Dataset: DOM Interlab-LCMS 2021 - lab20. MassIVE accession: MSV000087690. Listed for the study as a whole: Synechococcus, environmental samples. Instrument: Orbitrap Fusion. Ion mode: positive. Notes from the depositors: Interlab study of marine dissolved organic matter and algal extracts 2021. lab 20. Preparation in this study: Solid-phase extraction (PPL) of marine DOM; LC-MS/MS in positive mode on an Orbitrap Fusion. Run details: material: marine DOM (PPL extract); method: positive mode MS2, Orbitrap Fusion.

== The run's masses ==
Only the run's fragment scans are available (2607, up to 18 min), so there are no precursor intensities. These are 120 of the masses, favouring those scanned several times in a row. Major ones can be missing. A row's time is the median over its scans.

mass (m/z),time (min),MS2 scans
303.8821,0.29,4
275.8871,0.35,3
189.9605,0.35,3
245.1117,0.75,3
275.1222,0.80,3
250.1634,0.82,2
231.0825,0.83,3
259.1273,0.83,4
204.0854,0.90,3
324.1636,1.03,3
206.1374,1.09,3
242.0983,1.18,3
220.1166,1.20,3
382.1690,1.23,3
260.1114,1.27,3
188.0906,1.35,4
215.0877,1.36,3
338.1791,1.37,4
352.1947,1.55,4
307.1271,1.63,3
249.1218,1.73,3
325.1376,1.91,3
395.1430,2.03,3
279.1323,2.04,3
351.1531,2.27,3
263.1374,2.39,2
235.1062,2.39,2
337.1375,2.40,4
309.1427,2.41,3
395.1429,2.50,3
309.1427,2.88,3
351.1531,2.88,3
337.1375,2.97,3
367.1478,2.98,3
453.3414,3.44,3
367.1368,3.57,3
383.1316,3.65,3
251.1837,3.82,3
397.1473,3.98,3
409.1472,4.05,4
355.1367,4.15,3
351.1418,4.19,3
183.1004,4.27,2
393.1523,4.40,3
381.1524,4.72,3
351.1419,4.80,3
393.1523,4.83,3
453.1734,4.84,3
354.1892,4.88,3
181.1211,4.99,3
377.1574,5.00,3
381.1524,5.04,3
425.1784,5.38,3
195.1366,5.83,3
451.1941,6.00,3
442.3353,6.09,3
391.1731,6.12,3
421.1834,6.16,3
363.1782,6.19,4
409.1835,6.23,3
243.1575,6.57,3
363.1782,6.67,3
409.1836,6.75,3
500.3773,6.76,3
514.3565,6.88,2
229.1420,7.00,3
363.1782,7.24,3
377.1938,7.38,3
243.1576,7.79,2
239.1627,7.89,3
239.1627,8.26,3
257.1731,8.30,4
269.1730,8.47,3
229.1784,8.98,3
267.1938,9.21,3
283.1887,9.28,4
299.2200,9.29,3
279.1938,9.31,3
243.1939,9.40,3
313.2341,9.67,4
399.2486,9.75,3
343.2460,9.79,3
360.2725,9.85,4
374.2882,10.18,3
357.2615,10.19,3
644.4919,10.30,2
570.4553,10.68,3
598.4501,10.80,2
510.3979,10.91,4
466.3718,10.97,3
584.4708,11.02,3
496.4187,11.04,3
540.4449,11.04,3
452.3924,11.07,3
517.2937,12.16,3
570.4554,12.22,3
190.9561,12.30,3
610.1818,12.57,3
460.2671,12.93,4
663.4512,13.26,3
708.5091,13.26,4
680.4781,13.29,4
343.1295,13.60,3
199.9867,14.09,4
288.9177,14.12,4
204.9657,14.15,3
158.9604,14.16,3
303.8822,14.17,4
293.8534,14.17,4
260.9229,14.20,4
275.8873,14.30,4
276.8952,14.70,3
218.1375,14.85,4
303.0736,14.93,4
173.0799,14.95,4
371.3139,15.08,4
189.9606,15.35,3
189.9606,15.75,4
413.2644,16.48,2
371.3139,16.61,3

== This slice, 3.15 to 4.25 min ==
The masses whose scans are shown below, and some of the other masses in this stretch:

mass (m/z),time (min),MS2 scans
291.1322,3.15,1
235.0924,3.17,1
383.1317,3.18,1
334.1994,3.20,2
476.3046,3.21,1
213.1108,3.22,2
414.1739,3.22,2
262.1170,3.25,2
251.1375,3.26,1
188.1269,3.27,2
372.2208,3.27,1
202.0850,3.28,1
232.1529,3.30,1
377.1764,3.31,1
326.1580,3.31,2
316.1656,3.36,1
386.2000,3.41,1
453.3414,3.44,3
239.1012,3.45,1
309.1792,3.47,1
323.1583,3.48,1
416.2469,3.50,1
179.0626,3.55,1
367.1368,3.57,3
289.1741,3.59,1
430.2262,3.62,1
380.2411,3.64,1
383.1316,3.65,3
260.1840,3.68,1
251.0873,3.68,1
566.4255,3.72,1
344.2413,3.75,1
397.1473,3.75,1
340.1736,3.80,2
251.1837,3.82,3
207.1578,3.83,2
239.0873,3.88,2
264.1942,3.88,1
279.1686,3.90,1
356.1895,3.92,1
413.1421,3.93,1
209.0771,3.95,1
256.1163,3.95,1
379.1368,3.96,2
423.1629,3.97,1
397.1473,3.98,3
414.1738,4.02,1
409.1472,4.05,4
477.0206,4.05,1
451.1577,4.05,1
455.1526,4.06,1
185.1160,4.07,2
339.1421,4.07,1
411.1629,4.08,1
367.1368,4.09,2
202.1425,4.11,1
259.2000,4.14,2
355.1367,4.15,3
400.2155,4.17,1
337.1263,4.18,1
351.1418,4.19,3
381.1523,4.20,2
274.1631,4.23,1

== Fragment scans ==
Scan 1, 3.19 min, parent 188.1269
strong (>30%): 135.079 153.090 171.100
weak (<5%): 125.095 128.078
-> Assigned product ions: 171.100 C9H15O3+, 153.090 C9H13O2+, 135.079 C9H11O+. Ion C9H18NO3+, likely [M+NH4]+ of C9H14O3; structure open. Estimated probability 0.94. Class: Lactones.
Ranked candidates for C9H14O3 [M+NH4]+:
- 5-(4-oxopentyl)oxolan-2-one, CC(=O)CCCC1CCC(=O)O1 0.22
- 6-(3-oxobutyl)oxan-2-one, CC(=O)CCC1CCCC(=O)O1 0.04
- none of these 0.74

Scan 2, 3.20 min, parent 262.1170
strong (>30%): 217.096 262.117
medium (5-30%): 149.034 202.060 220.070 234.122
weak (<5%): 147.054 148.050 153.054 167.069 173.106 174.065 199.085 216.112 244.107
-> The precursor loses CO (carbon monoxide) to 234.122, C3H6 (propene) to 220.070, CH3NO (formamide (or NH3 + CO)) to 217.096. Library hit: Imazapyr; C13H15N3O3; [M+H]+; CC(C)C1(C)N=C(c2ncccc2C(=O)O)NC1=O.

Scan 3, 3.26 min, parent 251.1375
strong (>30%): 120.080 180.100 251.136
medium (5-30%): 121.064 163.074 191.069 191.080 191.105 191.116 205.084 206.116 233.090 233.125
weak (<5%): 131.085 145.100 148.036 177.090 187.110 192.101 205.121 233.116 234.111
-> Fragment formulas: 180.100 C10H14NO2+, 120.080 C8H10N+. Composition C13H19N2O3+; not identified further. Estimated probability 1.00. Class: Carboxylic acids and derivatives.

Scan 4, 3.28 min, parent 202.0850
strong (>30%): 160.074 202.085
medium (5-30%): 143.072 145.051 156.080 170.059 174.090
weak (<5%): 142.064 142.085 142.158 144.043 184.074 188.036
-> Fragments: 174.090 C11H12NO+, 170.059 C11H8NO+, 160.074 C10H10NO+, 156.080 C11H10N+, 142.064 C10H8N+. Composition C12H12NO2+; not identified further. Estimated probability 1.00. Class: Indoles and derivatives.

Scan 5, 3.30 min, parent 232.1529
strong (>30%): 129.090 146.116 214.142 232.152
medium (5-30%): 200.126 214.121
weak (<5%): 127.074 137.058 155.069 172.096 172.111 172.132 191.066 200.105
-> Composition C11H22NO4+; not identified further. Estimated probability 1.00.

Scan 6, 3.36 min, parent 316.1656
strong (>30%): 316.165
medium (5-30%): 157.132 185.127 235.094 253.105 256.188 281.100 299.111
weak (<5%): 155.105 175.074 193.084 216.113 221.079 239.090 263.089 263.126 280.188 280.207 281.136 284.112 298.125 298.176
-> Losses from the precursor: HCl to 280.188. By mass alone: 157.132 C8H17N2O+, 155.105 C9H15O2+.

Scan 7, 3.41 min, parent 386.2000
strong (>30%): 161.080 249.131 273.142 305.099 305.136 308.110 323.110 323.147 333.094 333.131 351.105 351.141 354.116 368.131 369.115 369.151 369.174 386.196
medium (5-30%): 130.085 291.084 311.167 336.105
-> Losses from the precursor: NH3 to 369.174, C2H5NO2 to 311.167. By mass alone: 161.080 C7H13O4+, 130.085 C6H12NO2+.

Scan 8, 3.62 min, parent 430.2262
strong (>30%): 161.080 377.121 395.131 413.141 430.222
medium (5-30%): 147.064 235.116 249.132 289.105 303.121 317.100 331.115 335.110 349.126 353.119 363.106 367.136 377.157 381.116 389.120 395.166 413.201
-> By mass alone: 161.080 C7H13O4+, 147.064 C6H11O4+.

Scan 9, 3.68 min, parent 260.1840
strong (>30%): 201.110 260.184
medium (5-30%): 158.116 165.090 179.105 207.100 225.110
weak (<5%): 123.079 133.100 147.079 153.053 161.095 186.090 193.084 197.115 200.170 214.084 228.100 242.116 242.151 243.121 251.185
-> Peaks explained: 201.110 C10H17O4+, 179.105 C11H15O2+, 165.090 C10H13O2+, 158.116 C8H16NO2+. Best ion formula, uncertain: C13H26NO4+. Estimated probability 0.72.

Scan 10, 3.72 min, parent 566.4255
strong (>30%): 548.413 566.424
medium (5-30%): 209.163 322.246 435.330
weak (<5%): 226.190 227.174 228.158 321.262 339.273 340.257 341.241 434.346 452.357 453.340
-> Assigned ions: 548.413 C30H54N5O4+, 435.330 C24H43N4O3+. Ion C30H56N5O5+, likely [M+H]+ of C30H55N5O5; structure open. Estimated probability 0.83.
Ranked candidates for C30H55N5O5 [M+H]+:
- O=C1CCCCCNC(=O)CCCCCNC(=O)CCCCCNC(=O)CCCCCNC(=O)CCCCCN1 0.45
- none of these 0.55

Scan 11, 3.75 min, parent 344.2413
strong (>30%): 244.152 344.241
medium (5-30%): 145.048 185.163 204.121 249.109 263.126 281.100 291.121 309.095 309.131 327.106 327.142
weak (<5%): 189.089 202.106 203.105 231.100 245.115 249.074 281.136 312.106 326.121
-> Assigned product ions: 244.152 C12H22NO4+, 204.121 C9H18NO4+, 202.106 C9H16NO4+, 145.048 C6H9O4+. Best ion formula, uncertain: C18H34NO5+. Estimated probability 0.55.

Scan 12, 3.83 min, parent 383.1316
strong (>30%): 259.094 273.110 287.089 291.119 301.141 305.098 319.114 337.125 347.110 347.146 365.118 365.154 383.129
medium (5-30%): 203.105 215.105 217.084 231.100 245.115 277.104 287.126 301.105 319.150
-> Peaks explained: 347.110 C18H19O7+, 319.114 C17H19O6+, 287.089 C16H15O5+, 259.094 C15H15O4+. Ion C18H23O9+, likely [M+H]+ of C18H22O9; structure open. Estimated probability 0.83.

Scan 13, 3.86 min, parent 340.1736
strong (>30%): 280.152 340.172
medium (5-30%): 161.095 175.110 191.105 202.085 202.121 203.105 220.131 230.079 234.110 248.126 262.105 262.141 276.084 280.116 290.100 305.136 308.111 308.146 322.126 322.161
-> Assigned ions: 322.161 C17H24NO5+, 280.152 C15H22NO4+, 262.105 C14H16NO4+, 248.126 C14H18NO3+. Ion C17H26NO6+, likely [M+H]+ of C17H25NO6; structure open. Estimated probability 0.84.

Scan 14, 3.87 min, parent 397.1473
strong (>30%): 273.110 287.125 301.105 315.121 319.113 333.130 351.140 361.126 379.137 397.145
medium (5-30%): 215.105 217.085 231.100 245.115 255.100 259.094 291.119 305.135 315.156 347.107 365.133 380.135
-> Fragment formulas: 361.126 C19H21O7+, 333.130 C18H21O6+. Ion C19H25O9+, likely [M+H]+ of C19H24O9; structure open. Estimated probability 0.93.

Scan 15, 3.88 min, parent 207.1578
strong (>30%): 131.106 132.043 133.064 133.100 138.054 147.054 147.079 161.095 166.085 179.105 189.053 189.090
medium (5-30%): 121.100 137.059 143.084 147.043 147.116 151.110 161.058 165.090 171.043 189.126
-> Best ion formula, uncertain: C10H23O4+. This spectrum alone may not be enough to confirm it. Much of the strong signal is not assigned to this ion.

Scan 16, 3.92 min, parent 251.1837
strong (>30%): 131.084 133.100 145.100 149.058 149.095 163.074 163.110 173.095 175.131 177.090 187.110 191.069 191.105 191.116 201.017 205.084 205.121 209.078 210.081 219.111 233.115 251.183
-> By mass alone: 133.100 C10H13+.

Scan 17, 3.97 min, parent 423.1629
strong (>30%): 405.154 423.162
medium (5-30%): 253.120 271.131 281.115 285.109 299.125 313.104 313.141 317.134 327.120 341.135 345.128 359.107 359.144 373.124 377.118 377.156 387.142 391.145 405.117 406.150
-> Assigned product ions: 387.142 C21H23O7+, 377.156 C20H25O7+, 341.135 C20H21O5+, 327.120 C19H19O5+, 299.125 C18H19O4+, 285.109 C17H17O4+. Ion C21H27O9+, likely [M+H]+ of C21H26O9; structure open. Estimated probability 0.88. Class: Prenol lipids.

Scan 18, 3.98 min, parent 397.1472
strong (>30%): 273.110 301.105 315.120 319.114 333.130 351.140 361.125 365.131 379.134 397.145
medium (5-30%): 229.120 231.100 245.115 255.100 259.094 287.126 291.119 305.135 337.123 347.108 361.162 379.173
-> Assigned product ions: 361.125 C19H21O7+, 333.130 C18H21O6+, 315.120 C18H19O5+, 301.105 C17H17O5+, 273.110 C16H17O4+, 259.094 C15H15O4+. Ion C19H25O9+, likely [M+H]+ of C19H24O9; structure open. Estimated probability 0.92.

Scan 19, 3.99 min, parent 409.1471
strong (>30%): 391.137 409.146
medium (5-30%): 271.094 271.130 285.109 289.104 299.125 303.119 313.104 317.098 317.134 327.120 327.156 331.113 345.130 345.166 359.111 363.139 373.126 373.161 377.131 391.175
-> Assigned ions: 373.126 C20H21O7+, 345.130 C19H21O6+, 313.104 C18H17O5+. Ion C20H25O9+, likely [M+H]+ of C20H24O9; structure open. Estimated probability 0.85.

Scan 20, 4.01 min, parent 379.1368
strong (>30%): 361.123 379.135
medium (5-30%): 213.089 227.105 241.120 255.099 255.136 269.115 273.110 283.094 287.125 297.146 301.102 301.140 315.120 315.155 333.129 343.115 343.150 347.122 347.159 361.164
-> Comes out with scan 14, and together they fit one molecule, C19H24O9, as [M+H]+ there and [M+H-H2O]+ here. So this ion is probably C19H23O8+.

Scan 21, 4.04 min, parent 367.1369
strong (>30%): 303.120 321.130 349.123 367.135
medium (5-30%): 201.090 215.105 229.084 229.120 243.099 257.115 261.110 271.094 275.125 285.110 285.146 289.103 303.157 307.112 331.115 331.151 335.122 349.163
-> Peaks explained: 321.130 C17H21O6+, 303.120 C17H19O5+, 261.110 C15H17O4+, 243.099 C15H15O3+. Ion C18H23O8+, likely [M+H]+ of C18H22O8; structure open. Estimated probability 0.94.

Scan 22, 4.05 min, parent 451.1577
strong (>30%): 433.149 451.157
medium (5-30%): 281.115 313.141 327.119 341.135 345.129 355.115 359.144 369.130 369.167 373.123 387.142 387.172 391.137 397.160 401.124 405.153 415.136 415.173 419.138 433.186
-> Best ion formula, uncertain: C22H27O10+. This ion alone may not settle the call.

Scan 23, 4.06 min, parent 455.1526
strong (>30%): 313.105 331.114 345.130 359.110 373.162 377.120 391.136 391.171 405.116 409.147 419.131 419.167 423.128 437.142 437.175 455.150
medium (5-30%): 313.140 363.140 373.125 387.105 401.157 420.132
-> Assigned ions: 437.142 C21H25O10+, 419.131 C21H23O9+, 377.120 C19H21O8+. Best ion formula, uncertain: C21H27O11+. Estimated probability 0.72.

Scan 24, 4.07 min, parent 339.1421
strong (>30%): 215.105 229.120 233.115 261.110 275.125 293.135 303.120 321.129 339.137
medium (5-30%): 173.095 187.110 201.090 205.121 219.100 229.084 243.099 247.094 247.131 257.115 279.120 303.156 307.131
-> Losses from the precursor: 2 H2O to 303.120, CH2O2 to 293.135, C2H4O2 to 279.120, CH2O2 + H2O to 275.125.

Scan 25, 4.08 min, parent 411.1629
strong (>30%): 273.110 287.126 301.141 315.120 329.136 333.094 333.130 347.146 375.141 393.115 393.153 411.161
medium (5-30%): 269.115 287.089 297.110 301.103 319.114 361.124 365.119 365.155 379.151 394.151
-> Fragments: 375.141 C20H23O7+, 347.146 C19H23O6+, 333.130 C18H21O6+, 315.120 C18H19O5+. Ion C20H27O9+, likely [M+H]+ of C20H26O9; structure open. Estimated probability 0.97.

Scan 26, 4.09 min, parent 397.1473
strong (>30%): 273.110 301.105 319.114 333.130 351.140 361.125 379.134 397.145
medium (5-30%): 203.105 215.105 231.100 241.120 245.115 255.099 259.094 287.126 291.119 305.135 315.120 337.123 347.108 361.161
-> Peaks explained: 361.125 C19H21O7+, 333.130 C18H21O6+, 273.110 C16H17O4+. Ion C19H25O9+, likely [M+H]+ of C19H24O9; structure open. Estimated probability 0.92.

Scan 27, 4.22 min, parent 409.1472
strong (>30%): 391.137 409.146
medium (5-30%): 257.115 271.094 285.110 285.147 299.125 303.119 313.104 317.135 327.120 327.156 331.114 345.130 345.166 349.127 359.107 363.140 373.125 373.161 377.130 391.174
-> Assigned ions: 391.137 C20H23O8+, 373.125 C20H21O7+, 345.130 C19H21O6+. Tentatively Eurycomanone, C=C1C(O)C2(O)OCC34C(CC5C(C)=CC(=O)C(O)C5(C)C23)OC(=O)C(O)C14O or a related isomer (C20H24O9, [M+H]+). Estimated probability 0.55.
Ranked candidates for C20H24O9 [M+H]+:
- Eurycomanone, C=C1C(O)C2(O)OCC34C(CC5C(C)=CC(=O)C(O)C5(C)C23)OC(=O)C(O)C14O 0.16
- CC1C(=O)OC2C(O)C34C5CC(C(C)(C)C)C36CC(=O)OC6OC4(C(=O)O5)C12O 0.07
- CC1=CC(=O)C(O)C2(C)C1CC1OC(=O)C(O)C3(O)C(C)C4(O)C(=O)OCC13C42 0.04
- none of these 0.73

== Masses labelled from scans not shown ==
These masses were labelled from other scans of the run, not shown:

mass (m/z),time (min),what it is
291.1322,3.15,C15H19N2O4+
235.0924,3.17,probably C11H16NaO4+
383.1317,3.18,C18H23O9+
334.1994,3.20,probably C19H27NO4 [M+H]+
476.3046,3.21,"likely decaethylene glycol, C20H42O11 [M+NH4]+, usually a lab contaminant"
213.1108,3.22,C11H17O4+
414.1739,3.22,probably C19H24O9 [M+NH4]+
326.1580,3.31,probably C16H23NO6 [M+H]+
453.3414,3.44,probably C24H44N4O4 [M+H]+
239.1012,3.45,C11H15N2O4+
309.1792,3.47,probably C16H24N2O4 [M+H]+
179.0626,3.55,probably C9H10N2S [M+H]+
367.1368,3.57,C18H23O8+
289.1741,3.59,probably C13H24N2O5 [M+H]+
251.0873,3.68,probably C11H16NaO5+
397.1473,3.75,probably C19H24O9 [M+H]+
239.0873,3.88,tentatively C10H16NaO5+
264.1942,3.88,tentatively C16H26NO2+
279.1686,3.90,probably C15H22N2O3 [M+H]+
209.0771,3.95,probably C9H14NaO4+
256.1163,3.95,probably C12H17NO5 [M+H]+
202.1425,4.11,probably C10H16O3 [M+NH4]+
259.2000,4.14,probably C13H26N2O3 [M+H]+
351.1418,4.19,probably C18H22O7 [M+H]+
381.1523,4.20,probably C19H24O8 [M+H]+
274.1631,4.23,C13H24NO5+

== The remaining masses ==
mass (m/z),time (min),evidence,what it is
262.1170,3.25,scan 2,"putatively Imazapyr, C13H15N3O3 [M+H]+"
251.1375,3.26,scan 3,C13H19N2O3+
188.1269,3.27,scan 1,probably C9H14O3 [M+NH4]+
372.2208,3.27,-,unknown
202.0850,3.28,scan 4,C12H12NO2+
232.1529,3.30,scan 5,C11H22NO4+
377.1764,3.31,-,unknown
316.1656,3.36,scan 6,unknown
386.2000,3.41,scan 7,unknown
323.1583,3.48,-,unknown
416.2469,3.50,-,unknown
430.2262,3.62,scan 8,unknown
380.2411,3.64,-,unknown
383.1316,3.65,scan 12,probably C18H22O9 [M+H]+
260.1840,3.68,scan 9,tentatively C13H26NO4+
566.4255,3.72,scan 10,probably C30H55N5O5 [M+H]+
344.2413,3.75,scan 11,tentatively C18H34NO5+
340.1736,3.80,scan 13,probably C17H25NO6 [M+H]+
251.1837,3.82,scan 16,unknown
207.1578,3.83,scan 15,tentatively C10H23O4+ (the spectrum may be mixed)
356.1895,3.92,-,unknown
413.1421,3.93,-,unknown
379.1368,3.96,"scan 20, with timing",probably [M+H-H2O]+ of the molecule that gives 397.1473 (C19H24O9)
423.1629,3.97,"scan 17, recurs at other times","probably C21H26O9 [M+H]+ (perhaps background, or a peak's tail)"
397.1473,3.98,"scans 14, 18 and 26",probably C19H24O9 [M+H]+
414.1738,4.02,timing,probably [M+NH4]+ of the molecule that gives 397.1473 (C19H24O9)
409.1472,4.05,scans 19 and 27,"tentatively Eurycomanone or an isomer, C20H24O9 [M+H]+"
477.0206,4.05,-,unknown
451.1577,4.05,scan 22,tentatively C22H27O10+
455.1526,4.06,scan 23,tentatively C21H27O11+
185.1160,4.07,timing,probably [M+H]+ of the molecule that gives 202.1425 (C10H16O3)
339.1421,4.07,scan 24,unknown
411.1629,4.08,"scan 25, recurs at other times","probably C20H26O9 [M+H]+ (perhaps background, or a peak's tail)"
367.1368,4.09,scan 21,probably C18H22O8 [M+H]+
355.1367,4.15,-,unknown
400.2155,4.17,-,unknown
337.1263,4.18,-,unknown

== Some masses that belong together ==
- At 3.98 min, 3 masses probably come from one molecule, C19H24O9: 397.1473 [M+H]+, 414.1738 [M+NH4]+ and 379.1368 [M+H-H2O]+.
- At 4.11 min, 2 masses probably come from one molecule, C10H16O3: 202.1425 [M+NH4]+ and 185.1160 [M+H]+.